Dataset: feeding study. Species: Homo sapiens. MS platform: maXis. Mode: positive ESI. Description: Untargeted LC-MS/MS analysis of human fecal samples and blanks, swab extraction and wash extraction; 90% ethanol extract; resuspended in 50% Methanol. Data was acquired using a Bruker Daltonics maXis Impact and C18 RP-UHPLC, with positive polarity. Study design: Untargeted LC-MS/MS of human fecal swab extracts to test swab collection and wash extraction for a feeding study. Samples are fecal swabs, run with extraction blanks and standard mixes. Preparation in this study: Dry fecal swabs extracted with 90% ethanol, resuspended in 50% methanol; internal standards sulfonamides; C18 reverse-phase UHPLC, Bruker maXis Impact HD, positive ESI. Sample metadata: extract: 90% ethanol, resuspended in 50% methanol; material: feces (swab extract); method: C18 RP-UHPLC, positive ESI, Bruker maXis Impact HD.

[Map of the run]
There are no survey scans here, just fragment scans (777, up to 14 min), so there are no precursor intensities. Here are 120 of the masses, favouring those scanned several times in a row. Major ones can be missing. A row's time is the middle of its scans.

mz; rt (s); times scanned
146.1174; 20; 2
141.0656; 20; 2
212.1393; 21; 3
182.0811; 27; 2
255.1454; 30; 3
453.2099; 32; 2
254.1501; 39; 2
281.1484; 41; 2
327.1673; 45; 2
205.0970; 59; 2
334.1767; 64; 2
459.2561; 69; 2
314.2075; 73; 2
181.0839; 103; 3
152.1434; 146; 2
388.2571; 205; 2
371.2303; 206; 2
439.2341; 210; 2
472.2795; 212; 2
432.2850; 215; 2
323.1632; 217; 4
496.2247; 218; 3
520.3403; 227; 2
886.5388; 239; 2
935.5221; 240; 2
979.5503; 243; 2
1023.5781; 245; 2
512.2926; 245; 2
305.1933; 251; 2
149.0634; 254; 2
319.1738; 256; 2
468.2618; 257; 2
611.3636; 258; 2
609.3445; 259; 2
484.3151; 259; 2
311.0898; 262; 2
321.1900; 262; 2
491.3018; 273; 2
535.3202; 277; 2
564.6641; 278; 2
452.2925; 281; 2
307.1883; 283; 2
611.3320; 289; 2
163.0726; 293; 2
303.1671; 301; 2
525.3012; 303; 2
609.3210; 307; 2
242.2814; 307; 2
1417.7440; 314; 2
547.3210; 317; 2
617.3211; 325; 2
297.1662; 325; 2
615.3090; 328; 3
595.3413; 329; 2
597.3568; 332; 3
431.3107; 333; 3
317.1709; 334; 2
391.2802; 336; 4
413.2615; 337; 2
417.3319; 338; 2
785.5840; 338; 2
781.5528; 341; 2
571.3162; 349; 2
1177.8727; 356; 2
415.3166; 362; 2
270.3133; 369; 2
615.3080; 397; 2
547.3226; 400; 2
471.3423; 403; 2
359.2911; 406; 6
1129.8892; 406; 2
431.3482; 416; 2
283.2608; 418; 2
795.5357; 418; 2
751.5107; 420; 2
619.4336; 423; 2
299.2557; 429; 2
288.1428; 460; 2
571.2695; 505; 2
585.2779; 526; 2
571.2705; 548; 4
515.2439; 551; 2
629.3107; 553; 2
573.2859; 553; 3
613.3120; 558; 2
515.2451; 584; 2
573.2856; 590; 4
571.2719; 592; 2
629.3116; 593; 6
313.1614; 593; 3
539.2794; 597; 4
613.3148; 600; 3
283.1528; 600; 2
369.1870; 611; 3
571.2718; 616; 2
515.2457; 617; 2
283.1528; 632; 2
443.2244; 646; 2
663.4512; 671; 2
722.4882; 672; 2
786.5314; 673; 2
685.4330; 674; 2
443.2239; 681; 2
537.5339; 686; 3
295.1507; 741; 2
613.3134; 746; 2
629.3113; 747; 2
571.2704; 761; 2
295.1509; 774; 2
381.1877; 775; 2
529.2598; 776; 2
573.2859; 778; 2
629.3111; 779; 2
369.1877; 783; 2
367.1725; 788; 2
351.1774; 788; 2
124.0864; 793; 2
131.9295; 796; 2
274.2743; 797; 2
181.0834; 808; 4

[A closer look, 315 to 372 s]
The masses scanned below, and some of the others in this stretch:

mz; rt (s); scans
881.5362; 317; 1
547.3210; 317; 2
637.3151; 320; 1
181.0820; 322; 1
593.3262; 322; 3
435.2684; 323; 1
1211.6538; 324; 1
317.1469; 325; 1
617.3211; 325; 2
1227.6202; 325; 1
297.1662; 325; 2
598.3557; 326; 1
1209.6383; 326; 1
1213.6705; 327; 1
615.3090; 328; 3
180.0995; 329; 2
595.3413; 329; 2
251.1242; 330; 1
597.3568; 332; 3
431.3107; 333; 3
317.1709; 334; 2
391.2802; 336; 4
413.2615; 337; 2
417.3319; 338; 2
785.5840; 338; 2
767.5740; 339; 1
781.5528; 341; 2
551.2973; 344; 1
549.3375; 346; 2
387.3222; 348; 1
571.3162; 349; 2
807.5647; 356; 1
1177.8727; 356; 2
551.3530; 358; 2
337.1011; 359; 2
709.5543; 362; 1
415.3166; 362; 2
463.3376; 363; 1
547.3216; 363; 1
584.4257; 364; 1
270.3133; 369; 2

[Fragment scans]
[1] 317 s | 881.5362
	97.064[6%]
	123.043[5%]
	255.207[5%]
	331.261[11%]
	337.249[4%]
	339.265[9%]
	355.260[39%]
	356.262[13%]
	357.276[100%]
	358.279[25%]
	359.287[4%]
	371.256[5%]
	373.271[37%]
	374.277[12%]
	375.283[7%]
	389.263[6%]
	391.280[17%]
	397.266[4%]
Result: Tentative composition C49H78NaO12+. This ion alone may not settle the call. Estimated probability 0.60.
Peak formulas, by exact mass:
  397.266 = C24H38NaO3+
  389.263 = C22H38NaO4+
  375.283 = C22H40NaO3+
  97.064 = C6H9O+

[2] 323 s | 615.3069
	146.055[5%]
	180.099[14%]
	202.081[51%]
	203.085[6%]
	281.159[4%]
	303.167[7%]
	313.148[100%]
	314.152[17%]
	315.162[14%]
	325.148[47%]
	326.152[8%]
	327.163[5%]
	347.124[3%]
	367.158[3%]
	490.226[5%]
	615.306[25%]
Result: Tentatively Urobilinogen, CCC1=C(C)C(Cc2[nH]c(Cc3[nH]c(CC4NC(=O)C(C)=C4CC)c(C)c3CCC(=O)O)c(CCC(=O)O)c2C)NC1=O (C33H44N4O6, [M+Na]+). Estimated probability 0.57. Likely class: Tetrapyrroles and derivatives.
Candidates for C33H44N4O6 [M+Na]+, with the chance of each:
  0.57 Urobilinogen, CCC1=C(C)C(Cc2[nH]c(Cc3[nH]c(CC4NC(=O)C(C)=C4CC)c(C)c3CCC(=O)O)c(CCC(=O)O)c2C)NC1=O
  0.16 CCC1=C(C)C(Cc2[nH]c(Cc3[nH]c(CC4NC(=O)C(CC)=C4C)c(C)c3CCC(=O)O)c(CCC(=O)O)c2C)NC1=O
  0.27 none of these
Peak formulas, by exact mass:
  146.055 = C4H8N3O3+

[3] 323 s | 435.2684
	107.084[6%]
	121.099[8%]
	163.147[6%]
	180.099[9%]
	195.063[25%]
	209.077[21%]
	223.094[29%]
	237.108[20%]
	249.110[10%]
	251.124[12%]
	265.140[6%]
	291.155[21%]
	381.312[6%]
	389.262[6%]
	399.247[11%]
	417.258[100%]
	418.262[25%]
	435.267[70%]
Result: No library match. Ranked ion formulas (unconfirmed): C20H39N2O8+ 0.57; C23H40NaO6+ 0.15. Top candidate: [M+H]+ of C20H38N2O8. Under C20H39N2O8+: fragment formulas: 417.258 C20H37N2O7+, 399.247 C20H35N2O6+, 389.262 C19H37N2O6+, 291.155 C12H23N2O6+, 265.140 C10H21N2O6+, 251.124 C9H19N2O6+, 249.110 C9H17N2O6+, 237.108 C8H17N2O6+, 209.077 C6H13N2O6+, 195.063 C10H11O4+, 163.147 C12H19+, 121.099 C9H13+, 107.084 C8H11+. Precursor loses H2O to 417.258, 2 H2O to 399.247.

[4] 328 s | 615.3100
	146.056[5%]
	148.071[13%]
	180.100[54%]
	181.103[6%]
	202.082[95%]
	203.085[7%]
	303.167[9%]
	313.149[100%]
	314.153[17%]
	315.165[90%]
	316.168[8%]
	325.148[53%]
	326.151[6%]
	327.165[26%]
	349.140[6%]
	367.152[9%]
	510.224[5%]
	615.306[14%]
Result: Tentatively Urobilinogen, CCC1=C(C)C(Cc2[nH]c(Cc3[nH]c(CC4NC(=O)C(C)=C4CC)c(C)c3CCC(=O)O)c(CCC(=O)O)c2C)NC1=O (C33H44N4O6, [M+Na]+). Estimated probability 0.55. Likely class: Tetrapyrroles and derivatives.
Candidates for C33H44N4O6 [M+Na]+, with the chance of each:
  0.55 Urobilinogen, CCC1=C(C)C(Cc2[nH]c(Cc3[nH]c(CC4NC(=O)C(C)=C4CC)c(C)c3CCC(=O)O)c(CCC(=O)O)c2C)NC1=O
  0.16 CCC1=C(C)C(Cc2[nH]c(Cc3[nH]c(CC4NC(=O)C(CC)=C4C)c(C)c3CCC(=O)O)c(CCC(=O)O)c2C)NC1=O
  0.29 none of these
Peak formulas, by exact mass:
  510.224 = C30H33NNaO5+

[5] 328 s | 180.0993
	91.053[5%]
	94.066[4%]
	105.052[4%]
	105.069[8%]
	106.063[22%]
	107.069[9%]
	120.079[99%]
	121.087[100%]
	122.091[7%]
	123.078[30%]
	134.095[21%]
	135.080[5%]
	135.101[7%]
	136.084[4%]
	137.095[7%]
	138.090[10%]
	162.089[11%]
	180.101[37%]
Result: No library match. Ranked ion formulas (unconfirmed): C8H15NNaO2+ 0.10. Precursor loses H2O to 162.089, C2H2O to 138.090.

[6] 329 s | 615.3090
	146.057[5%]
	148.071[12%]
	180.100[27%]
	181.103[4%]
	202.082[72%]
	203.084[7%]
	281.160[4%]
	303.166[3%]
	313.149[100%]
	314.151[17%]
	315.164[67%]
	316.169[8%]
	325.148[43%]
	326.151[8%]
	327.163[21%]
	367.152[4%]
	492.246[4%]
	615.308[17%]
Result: Tentatively Urobilinogen, CCC1=C(C)C(Cc2[nH]c(Cc3[nH]c(CC4NC(=O)C(C)=C4CC)c(C)c3CCC(=O)O)c(CCC(=O)O)c2C)NC1=O (C33H44N4O6, [M+Na]+). Estimated probability 0.55. Likely class: Tetrapyrroles and derivatives.
Candidates for C33H44N4O6 [M+Na]+, with the chance of each:
  0.55 Urobilinogen, CCC1=C(C)C(Cc2[nH]c(Cc3[nH]c(CC4NC(=O)C(C)=C4CC)c(C)c3CCC(=O)O)c(CCC(=O)O)c2C)NC1=O
  0.16 CCC1=C(C)C(Cc2[nH]c(Cc3[nH]c(CC4NC(=O)C(CC)=C4C)c(C)c3CCC(=O)O)c(CCC(=O)O)c2C)NC1=O
  0.29 none of these
Peak formulas, by exact mass:
  615.308 = precursor
  148.071 = C4H10N3O3+

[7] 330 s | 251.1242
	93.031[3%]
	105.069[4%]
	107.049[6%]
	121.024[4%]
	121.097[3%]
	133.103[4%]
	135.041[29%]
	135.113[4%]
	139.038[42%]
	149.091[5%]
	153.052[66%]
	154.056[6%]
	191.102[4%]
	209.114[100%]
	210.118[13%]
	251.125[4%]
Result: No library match. No confident formula. Precursor loses C2H2O to 209.114.

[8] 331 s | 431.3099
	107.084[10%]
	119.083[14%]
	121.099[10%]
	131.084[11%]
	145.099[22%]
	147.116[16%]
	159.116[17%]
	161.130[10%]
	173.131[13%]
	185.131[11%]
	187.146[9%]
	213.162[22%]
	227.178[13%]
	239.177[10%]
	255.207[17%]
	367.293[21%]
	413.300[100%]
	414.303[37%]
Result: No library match. No confident formula. Precursor loses H2O to 413.300, CH2O2 + H2O to 367.293.

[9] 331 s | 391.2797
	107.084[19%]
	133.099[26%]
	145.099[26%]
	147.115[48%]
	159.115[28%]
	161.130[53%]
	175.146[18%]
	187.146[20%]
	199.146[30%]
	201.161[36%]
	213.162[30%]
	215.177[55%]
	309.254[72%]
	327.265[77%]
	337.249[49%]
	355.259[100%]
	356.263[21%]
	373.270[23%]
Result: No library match. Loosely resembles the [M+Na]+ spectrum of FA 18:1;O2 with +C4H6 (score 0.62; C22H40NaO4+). Ranked ion formulas (unconfirmed): C19H39N2O6+ 0.56. Top candidate: [M+H]+ of C19H38N2O6. Under C19H39N2O6+: assigned product ions: 373.270 C19H37N2O5+, 355.259 C19H35N2O4+, 337.249 C19H33N2O3+, 327.265 C18H35N2O3+, 309.254 C18H33N2O2+, 213.162 C16H21+, 201.161 C15H21+, 199.146 C15H19+, 187.146 C14H19+, 175.146 C13H19+, 161.130 C12H17+, 159.115 C12H15+, 147.115 C11H15+, 145.099 C11H13+, 133.099 C10H13+, 107.084 C8H11+. Precursor loses H2O to 373.270, 2 H2O to 355.259, 3 H2O to 337.249, CH2O2 + H2O to 327.265.

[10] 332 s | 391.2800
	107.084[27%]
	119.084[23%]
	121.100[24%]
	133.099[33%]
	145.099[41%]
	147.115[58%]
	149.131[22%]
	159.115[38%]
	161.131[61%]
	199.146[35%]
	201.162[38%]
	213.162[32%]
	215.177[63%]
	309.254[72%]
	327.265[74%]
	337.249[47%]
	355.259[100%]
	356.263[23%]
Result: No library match. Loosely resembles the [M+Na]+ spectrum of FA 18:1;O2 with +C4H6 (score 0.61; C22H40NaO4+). Ranked ion formulas (unconfirmed): C19H39N2O6+ 0.57. Top candidate: [M+H]+ of C19H38N2O6. Under C19H39N2O6+: peaks explained: 355.259 C19H35N2O4+, 337.249 C19H33N2O3+, 327.265 C18H35N2O3+, 309.254 C18H33N2O2+, 215.177 C16H23+, 213.162 C16H21+, 201.162 C15H21+, 161.131 C12H17+, 159.115 C12H15+, 149.131 C11H17+, 147.115 C11H15+, 145.099 C11H13+, 133.099 C10H13+, 121.100 C9H13+, 119.084 C9H11+, 107.084 C8H11+. Precursor loses 2 H2O to 355.259, 3 H2O to 337.249, CH2O2 + H2O to 327.265.

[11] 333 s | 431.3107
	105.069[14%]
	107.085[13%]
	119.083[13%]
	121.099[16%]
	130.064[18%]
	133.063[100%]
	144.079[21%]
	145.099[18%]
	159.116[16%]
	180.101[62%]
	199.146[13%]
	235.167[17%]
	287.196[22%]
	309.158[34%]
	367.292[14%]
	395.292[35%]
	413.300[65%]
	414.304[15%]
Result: Tentative composition C27H43O4+. A better scan would help confirm this. Estimated probability 0.75.
Peak formulas, by exact mass:
  413.300 = C27H41O3+ (H2O lost)
  395.292 = C27H39O2+ (2 H2O lost)
  235.167 = C15H23O2+
  199.146 = C15H19+
  159.116 = C12H15+
  133.063 = C9H9O+
  121.099 = C9H13+
  107.085 = C8H11+
  105.069 = C8H9+

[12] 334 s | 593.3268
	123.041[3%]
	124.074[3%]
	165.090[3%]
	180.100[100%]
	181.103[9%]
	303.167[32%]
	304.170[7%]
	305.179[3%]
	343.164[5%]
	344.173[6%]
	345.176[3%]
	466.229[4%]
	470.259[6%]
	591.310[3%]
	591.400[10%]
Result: Tentatively Urobilinogen, CCC1=C(C)C(Cc2[nH]c(Cc3[nH]c(CC4NC(=O)C(C)=C4CC)c(C)c3CCC(=O)O)c(CCC(=O)O)c2C)NC1=O (C33H44N4O6, [M+H]+). Estimated probability 0.62.
Candidates for C33H44N4O6 [M+H]+, with the chance of each:
  0.62 Urobilinogen, CCC1=C(C)C(Cc2[nH]c(Cc3[nH]c(CC4NC(=O)C(C)=C4CC)c(C)c3CCC(=O)O)c(CCC(=O)O)c2C)NC1=O
  0.06 CCC1=C(C)C(Cc2[nH]c(Cc3[nH]c(CC4NC(=O)C(CC)=C4C)c(C)c3CCC(=O)O)c(CCC(=O)O)c2C)NC1=O
  0.32 none of these
Peak formulas, by exact mass:
  470.259 = C26H36N3O5+
  344.173 = C22H22N3O+

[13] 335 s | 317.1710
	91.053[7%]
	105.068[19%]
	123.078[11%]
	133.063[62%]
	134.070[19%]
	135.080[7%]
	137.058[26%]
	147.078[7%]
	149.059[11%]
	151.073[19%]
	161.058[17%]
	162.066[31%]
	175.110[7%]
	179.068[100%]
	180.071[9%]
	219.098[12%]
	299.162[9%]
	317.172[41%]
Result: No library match. Ranked ion formulas (unconfirmed): C17H26NaO4+ 0.13.

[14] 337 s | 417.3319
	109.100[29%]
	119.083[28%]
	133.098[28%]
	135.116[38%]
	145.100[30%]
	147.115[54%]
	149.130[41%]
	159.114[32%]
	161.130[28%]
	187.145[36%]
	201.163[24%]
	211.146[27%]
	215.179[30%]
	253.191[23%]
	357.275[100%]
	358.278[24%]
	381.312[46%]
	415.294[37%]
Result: Tentative composition C27H45O3+. A better scan would help confirm this. Estimated probability 0.66.
Candidates for C27H48O5 [M+H-2H2O]+, with the chance of each:
  0.04 CC(CO)CC(O)CC(C)C1CCC2C3C(O)CC4CC(O)CCC4(C)C3CC(O)C12C
  0.03 Latimerol, CC(CCCC(CO)CO)C1CCC2C3C(O)CC4CC(O)CCC4(C)C3CC(O)C12C
  0.03 5beta-Bufol, CC(CCCC(C)(O)CO)C1CCC2C3C(O)CC4CC(O)CCC4(C)C3CC(O)C12C
  0.90 none of these
Peak formulas, by exact mass:
  381.312 = C27H41O+ (2 H2O lost)
  357.275 = C24H37O2+ (C3H8O lost)
  215.179 = C16H23+
  211.146 = C16H19+
  201.163 = C15H21+
  149.130 = C11H17+
  147.115 = C11H15+
  145.100 = C11H13+
  135.116 = C10H15+
  109.100 = C8H13+

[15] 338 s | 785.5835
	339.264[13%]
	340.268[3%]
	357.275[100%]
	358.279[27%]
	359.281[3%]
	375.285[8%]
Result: Composition C48H81O8+; not identified further. A better scan would help confirm this. Estimated probability 0.98.
Peak formulas, by exact mass:
  375.285 = C24H39O3+
  357.275 = C24H37O2+
  339.264 = C24H35O+

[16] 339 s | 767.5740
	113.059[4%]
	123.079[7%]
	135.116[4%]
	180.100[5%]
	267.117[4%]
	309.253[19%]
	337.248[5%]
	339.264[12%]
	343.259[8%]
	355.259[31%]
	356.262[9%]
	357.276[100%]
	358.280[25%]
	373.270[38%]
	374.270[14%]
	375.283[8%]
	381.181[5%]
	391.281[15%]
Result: Tentatively CC(CCC(=O)OC1CCC2(C)C(C1)CC(O)C1C2CCC2(C)C(C(C)CCC(=O)O)CCC12)C1CCC2C3C(O)CC4CC(O)CCC4(C)C3CCC12C or a related isomer (C48H78O7, [M+H]+). Estimated probability 0.52. Likely class: Steroids and steroid derivatives.
Candidates for C48H78O7 [M+H]+, with the chance of each:
  0.10 CC(CCC(=O)OC1CCC2(C)C(CCC3C2CC(O)C2(C)C(C(C)CCC(=O)O)CCC32)C1)C1CCC2C3CCC4CC(O)CCC4(C)C3CC(O)C12C
  0.10 CC(CCC(=O)OC1CCC2(C)C(C1)CC(O)C1C2CCC2(C)C(C(C)CCC(=O)O)CCC12)C1CCC2C3C(O)CC4CC(O)CCC4(C)C3CCC12C
  0.04 CC(CCC(=O)O)C1CCC2C3C(O)CC4CC(OC(=O)CCC(C)C5CCC6C7CCC8CC(O)CCC8(C)C7CC(O)C56C)CCC4(C)C3CCC12C
  0.03 CC(CCC(=O)OC1CCC2(C)C(CCC3C2CC(O)C2(C)C(C(C)CCC(=O)O)CCC32)C1)C1CCC2C3C(O)CC4CC(O)CCC4(C)C3CCC12C
  0.73 none of these
Peak formulas, by exact mass:
  391.281 = C24H39O4+
  381.181 = C27H25O2+
  373.270 = C24H37O3+
  357.276 = C24H37O2+
  355.259 = C24H35O2+
  343.259 = C23H35O2+
  337.248 = C24H33O+
  267.117 = C21H15+
  135.116 = C10H15+
  113.059 = C6H9O2+

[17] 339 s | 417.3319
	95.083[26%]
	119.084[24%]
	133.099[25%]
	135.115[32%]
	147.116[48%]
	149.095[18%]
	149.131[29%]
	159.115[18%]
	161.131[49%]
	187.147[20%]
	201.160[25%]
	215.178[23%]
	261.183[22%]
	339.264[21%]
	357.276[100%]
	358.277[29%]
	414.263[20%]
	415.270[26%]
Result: Tentative composition C27H45O3+. A better scan would help confirm this. Estimated probability 0.73.
Candidates for C27H48O5 [M+H-2H2O]+, with the chance of each:
  0.04 CC(CO)CC(O)CC(C)C1CCC2C3C(O)CC4CC(O)CCC4(C)C3CC(O)C12C
  0.03 Latimerol, CC(CCCC(CO)CO)C1CCC2C3C(O)CC4CC(O)CCC4(C)C3CC(O)C12C
  0.03 5beta-Bufol, CC(CCCC(C)(O)CO)C1CCC2C3C(O)CC4CC(O)CCC4(C)C3CC(O)C12C
  0.90 none of these
Peak formulas, by exact mass:
  357.276 = C24H37O2+ (C3H8O lost)
  339.264 = C24H35O+
  261.183 = C17H25O2+
  215.178 = C16H23+
  187.147 = C14H19+
  161.131 = C12H17+
  159.115 = C12H15+
  149.131 = C11H17+
  149.095 = C10H13O+
  147.116 = C11H15+
  135.115 = C10H15+
  119.084 = C9H11+

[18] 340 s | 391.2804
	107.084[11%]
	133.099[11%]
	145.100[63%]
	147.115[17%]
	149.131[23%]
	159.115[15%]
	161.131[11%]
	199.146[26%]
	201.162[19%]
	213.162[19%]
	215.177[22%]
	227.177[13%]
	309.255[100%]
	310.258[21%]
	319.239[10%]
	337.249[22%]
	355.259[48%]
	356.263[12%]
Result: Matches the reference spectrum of 12-Ketolithocholic acid. Formula C24H38O4, ion [M+H]+, structure OC1CCC2(C)C(CCC3C2CC(=O)C2(C)C(C(C)CCC(=O)O)CCC32)C1. Stereochemistry is not determined.
Peak formulas, by exact mass:
  355.259 = C24H35O2+ (2 H2O lost)
  337.249 = C24H33O+ (3 H2O lost)
  319.239 = C24H31+
  309.255 = C23H33+
  227.177 = C17H23+
  215.177 = C16H23+
  213.162 = C16H21+
  201.162 = C15H21+
  199.146 = C15H19+
  161.131 = C12H17+
  159.115 = C12H15+
  149.131 = C11H17+
  147.115 = C11H15+
  145.100 = C11H13+
  133.099 = C10H13+
  107.084 = C8H11+

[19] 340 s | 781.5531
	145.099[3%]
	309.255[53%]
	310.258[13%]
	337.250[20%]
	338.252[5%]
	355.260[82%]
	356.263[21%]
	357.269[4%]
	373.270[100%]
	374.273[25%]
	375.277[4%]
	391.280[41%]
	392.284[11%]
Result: Composition C48H77O8+; not identified further. Estimated probability 1.00.
Peak formulas, by exact mass:
  391.280 = C24H39O4+
  373.270 = C24H37O3+
  355.260 = C24H35O2+
  337.250 = C24H33O+
  309.255 = C23H33+

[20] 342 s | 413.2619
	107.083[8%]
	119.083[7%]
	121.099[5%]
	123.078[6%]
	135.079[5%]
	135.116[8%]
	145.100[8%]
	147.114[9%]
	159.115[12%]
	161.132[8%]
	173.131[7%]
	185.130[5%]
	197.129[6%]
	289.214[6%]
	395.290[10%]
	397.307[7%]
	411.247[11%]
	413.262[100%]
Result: Comes out with scan 18, and the two masses fit one molecule, C24H38O4, as [M+H]+ there and [M+Na]+ here. Tentatively 12-Ketolithocholic acid, CC(CCC(=O)O)C1CCC2C3CCC4CC(O)CCC4(C)C3CC(=O)C12C or a related isomer (C24H38O4, [M+Na]+). This ion alone may not settle the call. Estimated probability 0.58.
Peak formulas, by exact mass:
  413.262 = precursor
  161.132 = C12H17+
  135.116 = C10H15+

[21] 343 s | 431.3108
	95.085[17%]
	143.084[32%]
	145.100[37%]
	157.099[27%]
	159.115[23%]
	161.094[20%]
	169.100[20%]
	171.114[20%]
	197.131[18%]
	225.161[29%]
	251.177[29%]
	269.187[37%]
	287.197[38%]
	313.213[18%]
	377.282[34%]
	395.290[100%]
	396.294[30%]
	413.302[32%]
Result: Composition C27H43O4+; not identified further. Estimated probability 1.00. Likely class: Steroids and steroid derivatives.
Candidates, with the chance of each:
  0.13 CC(CCCC(C)C1CCC2C3C(O)CC4CC(O)C(O)CC4(C)C3CC(O)C12C)C(=O)O as [M+H-2H2O]+
  0.05 CC1=C(CCC(C)CO)OC2CC3C4CCC5CC(O)CCC5(C)C4CC(=O)C3(C)C12 as [M+H]+
  0.82 none of these
Peak formulas, by exact mass:
  413.302 = C27H41O3+ (H2O lost)
  395.290 = C27H39O2+ (2 H2O lost)
  377.282 = C27H37O+ (3 H2O lost)
  313.213 = C21H29O2+
  287.197 = C19H27O2+
  269.187 = C19H25O+
  197.131 = C15H17+
  169.100 = C13H13+
  161.094 = C11H13O+
  159.115 = C12H15+
  157.099 = C12H13+
  145.100 = C11H13+
  143.084 = C11H11+
  95.085 = C7H11+

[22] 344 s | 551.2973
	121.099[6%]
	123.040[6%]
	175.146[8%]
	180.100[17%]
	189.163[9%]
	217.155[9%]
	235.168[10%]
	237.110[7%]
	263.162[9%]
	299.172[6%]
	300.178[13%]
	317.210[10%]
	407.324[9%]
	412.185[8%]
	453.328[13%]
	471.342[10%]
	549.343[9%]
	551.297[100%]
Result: Tentative composition C30H47O7S+. A better scan would help confirm this.

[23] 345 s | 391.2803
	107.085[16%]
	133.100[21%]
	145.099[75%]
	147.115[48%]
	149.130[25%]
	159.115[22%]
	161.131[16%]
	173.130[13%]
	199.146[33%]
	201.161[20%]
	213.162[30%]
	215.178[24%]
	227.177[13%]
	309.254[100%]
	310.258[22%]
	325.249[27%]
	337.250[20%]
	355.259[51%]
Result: C24H39O4+; most likely C24H38O4 as [M+H]+. No structure assigned. Estimated probability 0.77. Likely class: Steroids and steroid derivatives. A better scan would help confirm this.
Peak formulas, by exact mass:
  355.259 = C24H35O2+ (2 H2O lost)
  337.250 = C24H33O+ (3 H2O lost)
  325.249 = C23H33O+
  309.254 = C23H33+
  227.177 = C17H23+
  215.178 = C16H23+
  213.162 = C16H21+
  201.161 = C15H21+
  199.146 = C15H19+
  173.130 = C13H17+
  161.131 = C12H17+
  159.115 = C12H15+
  149.130 = C11H17+
  147.115 = C11H15+
  145.099 = C11H13+
  133.100 = C10H13+
  107.085 = C8H11+

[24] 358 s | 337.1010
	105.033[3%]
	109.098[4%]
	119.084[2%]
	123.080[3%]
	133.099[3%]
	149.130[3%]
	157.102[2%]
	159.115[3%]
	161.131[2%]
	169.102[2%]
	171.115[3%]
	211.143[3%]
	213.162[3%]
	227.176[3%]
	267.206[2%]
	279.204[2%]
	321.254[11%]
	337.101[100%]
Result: Tentative composition C18H18NaO5+. A better scan would help confirm this.

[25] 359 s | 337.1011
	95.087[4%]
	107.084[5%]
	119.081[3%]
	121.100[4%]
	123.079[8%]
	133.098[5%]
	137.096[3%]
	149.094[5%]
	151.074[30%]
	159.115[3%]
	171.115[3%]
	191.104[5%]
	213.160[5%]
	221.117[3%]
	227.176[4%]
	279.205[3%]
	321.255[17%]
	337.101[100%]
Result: Tentative composition C18H18NaO5+. A better scan would help confirm this.

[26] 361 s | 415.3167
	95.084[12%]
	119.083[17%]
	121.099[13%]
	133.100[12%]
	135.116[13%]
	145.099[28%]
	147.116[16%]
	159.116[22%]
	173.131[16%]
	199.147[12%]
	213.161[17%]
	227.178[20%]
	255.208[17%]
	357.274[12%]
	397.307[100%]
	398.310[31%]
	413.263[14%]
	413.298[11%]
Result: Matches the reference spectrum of trihydroxycholestanoic acid. Formula C27H46O5, ion [M+H-2H2O]+, structure CC(CCCC(C)C1CCC2C3C(O)CC4CC(O)CCC4(C)C3CC(O)C12C)C(=O)O. Belongs to Lipids and lipid-like molecules > Steroids and steroid derivatives.
Peak formulas, by exact mass:
  397.307 = C27H41O2+ (H2O lost)
  255.208 = C19H27+
  227.178 = C17H23+
  213.161 = C16H21+
  199.147 = C15H19+
  173.131 = C13H17+
  159.116 = C12H15+
  147.116 = C11H15+
  145.099 = C11H13+
  135.116 = C10H15+
  133.100 = C10H13+
  121.099 = C9H13+
  95.084 = C7H11+

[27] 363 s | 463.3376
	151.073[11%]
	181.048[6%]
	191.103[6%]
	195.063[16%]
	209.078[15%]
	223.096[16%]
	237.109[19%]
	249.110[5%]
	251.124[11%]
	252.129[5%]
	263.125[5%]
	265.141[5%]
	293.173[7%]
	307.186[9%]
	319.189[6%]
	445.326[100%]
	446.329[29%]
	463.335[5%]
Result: Tentative composition C28H47O5+. Estimated probability 0.65.
Peak formulas, by exact mass:
  463.335 = precursor
  445.326 = C28H45O4+ (H2O lost)
  319.189 = C19H27O4+
  307.186 = C18H27O4+
  293.173 = C17H25O4+
  265.141 = C15H21O4+
  263.125 = C15H19O4+
  249.110 = C14H17O4+
  223.096 = C12H15O4+
  195.063 = C10H11O4+
  181.048 = C9H9O4+
  151.073 = C9H11O2+

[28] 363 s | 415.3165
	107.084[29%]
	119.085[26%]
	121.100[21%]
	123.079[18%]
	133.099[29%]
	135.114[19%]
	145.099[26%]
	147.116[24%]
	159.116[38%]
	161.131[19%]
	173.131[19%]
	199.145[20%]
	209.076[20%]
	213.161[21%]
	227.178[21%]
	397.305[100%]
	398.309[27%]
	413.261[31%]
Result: Tentatively trihydroxycholestanoic acid, CC(CCCC(C)C1CCC2C3C(O)CC4CC(O)CCC4(C)C3CC(O)C12C)C(=O)O or a related isomer (C27H46O5, [M+H-2H2O]+). A better scan would help confirm this. Estimated probability 0.58.
Candidates for C27H46O5 [M+H-2H2O]+, with the chance of each:
  0.13 trihydroxycholestanoic acid, CC(CCCC(C)C1CCC2C3C(O)CC4CC(O)CCC4(C)C3CC(O)C12C)C(=O)O
  0.04 CC(CCCC(C)C1CC(O)C2C3C(O)CC4CC(O)CCC4(C)C3CCC12C)C(=O)O
  0.03 CCC1C(O)C2C(CC(O)C3(C)C(C(C)CC(C)C(=O)O)CCC23)C2(C)CCC(O)CC12
  0.80 none of these
Peak formulas, by exact mass:
  397.305 = C27H41O2+ (H2O lost)
  227.178 = C17H23+
  213.161 = C16H21+
  173.131 = C13H17+
  161.131 = C12H17+
  159.116 = C12H15+
  147.116 = C11H15+
  133.099 = C10H13+
  121.100 = C9H13+
  119.085 = C9H11+
  107.084 = C8H11+

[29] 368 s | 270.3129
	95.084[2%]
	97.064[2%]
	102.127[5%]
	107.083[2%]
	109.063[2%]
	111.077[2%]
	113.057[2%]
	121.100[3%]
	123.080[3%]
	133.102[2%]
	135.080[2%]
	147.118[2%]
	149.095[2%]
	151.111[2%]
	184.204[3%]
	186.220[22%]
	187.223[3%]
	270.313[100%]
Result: Tentative composition C18H40N+. A better scan would help confirm this. Estimated probability 0.81.
Peak formulas, by exact mass:
  270.313 = precursor
  186.220 = C12H28N+ (C6H12 lost)
  184.204 = C12H26N+ (C6H14 lost)
  102.127 = C6H16N+

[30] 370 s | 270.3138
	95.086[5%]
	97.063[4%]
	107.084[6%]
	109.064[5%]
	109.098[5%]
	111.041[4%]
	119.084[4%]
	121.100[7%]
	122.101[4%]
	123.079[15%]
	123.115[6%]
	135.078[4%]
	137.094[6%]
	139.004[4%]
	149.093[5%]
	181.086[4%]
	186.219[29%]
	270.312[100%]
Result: Tentative composition C18H40N+. A better scan would help confirm this.

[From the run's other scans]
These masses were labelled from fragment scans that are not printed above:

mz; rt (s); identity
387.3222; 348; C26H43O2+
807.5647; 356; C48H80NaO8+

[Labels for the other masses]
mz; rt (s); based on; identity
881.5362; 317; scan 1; tentatively C49H78NaO12+
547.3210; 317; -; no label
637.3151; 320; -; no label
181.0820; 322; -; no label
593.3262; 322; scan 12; tentatively Urobilinogen, C33H44N4O6 [M+H]+
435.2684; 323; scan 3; no label
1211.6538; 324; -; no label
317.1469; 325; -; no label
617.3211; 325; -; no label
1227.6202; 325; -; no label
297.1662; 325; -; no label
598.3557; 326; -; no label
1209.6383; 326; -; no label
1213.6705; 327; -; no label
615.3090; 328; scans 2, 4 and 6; tentatively Urobilinogen, C33H44N4O6 [M+Na]+
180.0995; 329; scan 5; no label
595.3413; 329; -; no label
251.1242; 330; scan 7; no label
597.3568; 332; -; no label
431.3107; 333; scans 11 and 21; tentatively C27H43O4+
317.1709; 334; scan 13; no label
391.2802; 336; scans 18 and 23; putatively 12-Ketolithocholic acid, C24H38O4 [M+H]+
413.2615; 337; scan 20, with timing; probably [M+Na]+ of the molecule that gives 391.2802 (putatively 12-Ketolithocholic acid)
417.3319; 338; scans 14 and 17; tentatively C27H45O3+
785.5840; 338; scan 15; probably C48H81O8+
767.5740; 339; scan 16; tentatively CC(CCC(=O)OC1CCC2(C)C(C1)CC(O)C1C2CCC2(C)C(C(C)CCC(=O)O)CCC12)C1CCC2C3C(O)CC4CC(O)CCC4(C)C3CCC12C or an isomer, C48H78O7 [M+H]+
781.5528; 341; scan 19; C48H77O8+
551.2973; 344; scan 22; tentatively C30H47O7S+
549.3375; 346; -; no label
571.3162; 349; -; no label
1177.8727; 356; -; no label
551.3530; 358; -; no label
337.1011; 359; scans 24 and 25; tentatively C18H18NaO5+
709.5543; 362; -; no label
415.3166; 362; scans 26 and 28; putatively trihydroxycholestanoic acid, C27H46O5 [M+H-2H2O]+
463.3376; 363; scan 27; tentatively C28H47O5+
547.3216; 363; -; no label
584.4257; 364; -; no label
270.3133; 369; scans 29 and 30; tentatively C18H40N+

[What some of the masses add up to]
- At 336 s, 2 masses probably come from one molecule, putatively 12-Ketolithocholic acid (C24H38O4): 391.2802 [M+H]+ and 413.2615 [M+Na]+.